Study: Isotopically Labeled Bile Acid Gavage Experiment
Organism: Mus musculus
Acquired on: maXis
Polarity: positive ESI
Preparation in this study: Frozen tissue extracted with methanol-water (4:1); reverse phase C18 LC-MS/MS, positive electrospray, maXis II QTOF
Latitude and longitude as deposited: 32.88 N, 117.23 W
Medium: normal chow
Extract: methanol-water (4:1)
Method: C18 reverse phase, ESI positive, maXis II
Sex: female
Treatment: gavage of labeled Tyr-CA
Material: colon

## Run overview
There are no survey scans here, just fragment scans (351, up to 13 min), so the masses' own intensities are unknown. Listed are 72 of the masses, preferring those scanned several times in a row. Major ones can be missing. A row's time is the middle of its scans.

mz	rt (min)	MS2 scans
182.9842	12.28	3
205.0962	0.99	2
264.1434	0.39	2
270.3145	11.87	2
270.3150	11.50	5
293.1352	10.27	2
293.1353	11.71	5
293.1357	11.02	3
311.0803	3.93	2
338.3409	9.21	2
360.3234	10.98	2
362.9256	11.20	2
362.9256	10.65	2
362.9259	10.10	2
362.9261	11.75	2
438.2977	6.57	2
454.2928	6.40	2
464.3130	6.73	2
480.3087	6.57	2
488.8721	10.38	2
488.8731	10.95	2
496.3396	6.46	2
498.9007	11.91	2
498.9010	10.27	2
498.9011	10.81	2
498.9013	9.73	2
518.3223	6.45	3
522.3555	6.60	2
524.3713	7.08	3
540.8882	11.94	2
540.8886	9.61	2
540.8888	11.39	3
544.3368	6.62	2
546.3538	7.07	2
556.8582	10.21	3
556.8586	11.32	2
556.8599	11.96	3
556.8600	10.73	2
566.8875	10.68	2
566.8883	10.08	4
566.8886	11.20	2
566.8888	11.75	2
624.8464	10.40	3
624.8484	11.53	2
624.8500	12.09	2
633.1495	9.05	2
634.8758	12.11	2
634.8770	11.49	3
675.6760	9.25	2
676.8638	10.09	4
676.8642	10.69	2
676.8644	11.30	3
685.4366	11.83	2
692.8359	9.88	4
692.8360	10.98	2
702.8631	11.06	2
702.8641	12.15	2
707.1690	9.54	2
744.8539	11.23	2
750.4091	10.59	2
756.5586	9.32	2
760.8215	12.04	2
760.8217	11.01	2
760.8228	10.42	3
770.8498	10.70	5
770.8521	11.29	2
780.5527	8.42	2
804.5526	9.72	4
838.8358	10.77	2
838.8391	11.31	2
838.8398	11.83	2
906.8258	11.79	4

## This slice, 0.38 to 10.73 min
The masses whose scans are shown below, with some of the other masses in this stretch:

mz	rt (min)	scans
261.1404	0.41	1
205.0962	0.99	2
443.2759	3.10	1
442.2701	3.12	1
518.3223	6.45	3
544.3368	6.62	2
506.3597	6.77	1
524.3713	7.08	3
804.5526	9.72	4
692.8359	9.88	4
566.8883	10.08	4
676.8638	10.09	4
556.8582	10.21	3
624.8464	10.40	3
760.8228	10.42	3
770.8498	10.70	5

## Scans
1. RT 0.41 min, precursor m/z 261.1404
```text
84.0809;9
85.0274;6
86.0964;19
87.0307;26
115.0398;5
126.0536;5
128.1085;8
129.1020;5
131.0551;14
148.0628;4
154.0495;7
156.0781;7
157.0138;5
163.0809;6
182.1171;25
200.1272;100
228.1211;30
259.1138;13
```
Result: No formula scored well. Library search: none.

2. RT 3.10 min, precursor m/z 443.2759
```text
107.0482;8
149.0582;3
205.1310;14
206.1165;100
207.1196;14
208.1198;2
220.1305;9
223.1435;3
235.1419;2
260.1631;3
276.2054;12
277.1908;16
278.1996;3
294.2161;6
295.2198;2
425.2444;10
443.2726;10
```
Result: No formula scored well. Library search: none.

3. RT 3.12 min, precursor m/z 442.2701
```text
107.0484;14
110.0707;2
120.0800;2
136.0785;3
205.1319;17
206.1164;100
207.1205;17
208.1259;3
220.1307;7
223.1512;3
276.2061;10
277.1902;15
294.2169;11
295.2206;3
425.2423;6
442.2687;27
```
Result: Ion C25H36N3O4+, likely [M+H]+ of C25H35N3O4; structure open. Confidence 0.87. Class: Phenols.
Assigned peaks:
107.0484 = C7H7O+
205.1319 = C12H17N2O+
206.1164 = C12H16NO2+
220.1307 = C13H18NO2+
276.2061 = C16H26N3O+
277.1902 = C16H25N2O2+
425.2423 = C25H33N2O4+
442.2687 = C25H36N3O4+ precursor
Possible structures for C25H35N3O4 [M+H]+ (probability):
NCCCCN(CCCNC(=O)CCc1ccc(O)cc1)C(=O)CCc1ccc(O)cc1 (in silico) (11%)
O=C(CCc1ccc(O)cc1)NCCCCNCCCNC(=O)CCc1ccc(O)cc1 (in silico) (5%)
something else (84%)

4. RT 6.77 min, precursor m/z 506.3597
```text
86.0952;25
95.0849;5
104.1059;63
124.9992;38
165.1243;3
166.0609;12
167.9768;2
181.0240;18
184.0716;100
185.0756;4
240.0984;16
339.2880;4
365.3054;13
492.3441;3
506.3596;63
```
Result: Tentatively the lipid LPC O-18:2 (C26H52NO6P, [M+H]+). Confidence 0.51.
Assigned peaks:
86.0952 = C5H12N+
95.0849 = C7H11+
104.1059 = C5H14NO+
124.9992 = C2H6O4P+
166.0609 = C5H13NO3P+
181.0240 = C5H10O5P+
184.0716 = C5H15NO4P+
240.0984 = C8H19NO5P+
339.2880 = C21H39O3+
506.3596 = C26H53NO6P+ precursor

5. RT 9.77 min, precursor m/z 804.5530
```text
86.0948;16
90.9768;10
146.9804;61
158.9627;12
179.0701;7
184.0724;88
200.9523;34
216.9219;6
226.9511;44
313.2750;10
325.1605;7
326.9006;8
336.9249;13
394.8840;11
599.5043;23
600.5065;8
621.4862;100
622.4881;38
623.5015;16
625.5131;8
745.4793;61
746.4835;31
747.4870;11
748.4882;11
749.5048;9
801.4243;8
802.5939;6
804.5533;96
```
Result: Mass differences fit C4H8 to 748.4882. No formula scored well. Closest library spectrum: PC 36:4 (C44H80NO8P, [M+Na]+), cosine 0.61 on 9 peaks; too weak to name it.

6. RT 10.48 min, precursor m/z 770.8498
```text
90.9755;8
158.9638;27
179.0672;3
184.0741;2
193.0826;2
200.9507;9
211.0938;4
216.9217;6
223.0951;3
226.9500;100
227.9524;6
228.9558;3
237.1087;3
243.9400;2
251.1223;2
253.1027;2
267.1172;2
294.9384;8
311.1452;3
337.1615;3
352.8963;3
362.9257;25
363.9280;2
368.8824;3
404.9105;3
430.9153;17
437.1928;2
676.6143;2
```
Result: Likely salt cluster ion. This scan alone may not settle the call. Confidence 0.88.

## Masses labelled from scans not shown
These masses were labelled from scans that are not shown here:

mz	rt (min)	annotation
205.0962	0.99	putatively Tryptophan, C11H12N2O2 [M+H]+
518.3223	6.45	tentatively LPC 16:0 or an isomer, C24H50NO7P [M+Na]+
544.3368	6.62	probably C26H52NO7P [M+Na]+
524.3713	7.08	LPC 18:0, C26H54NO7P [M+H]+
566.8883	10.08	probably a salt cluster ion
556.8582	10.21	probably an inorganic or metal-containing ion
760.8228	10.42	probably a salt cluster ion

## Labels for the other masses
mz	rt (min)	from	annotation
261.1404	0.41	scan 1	unknown
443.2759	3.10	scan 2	unknown
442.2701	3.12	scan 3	probably C25H35N3O4 [M+H]+
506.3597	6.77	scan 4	tentatively LPC O-18:2, C26H52NO6P [M+H]+
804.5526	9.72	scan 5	unknown
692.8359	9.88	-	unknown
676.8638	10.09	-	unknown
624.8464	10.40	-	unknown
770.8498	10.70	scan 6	probably a salt cluster ion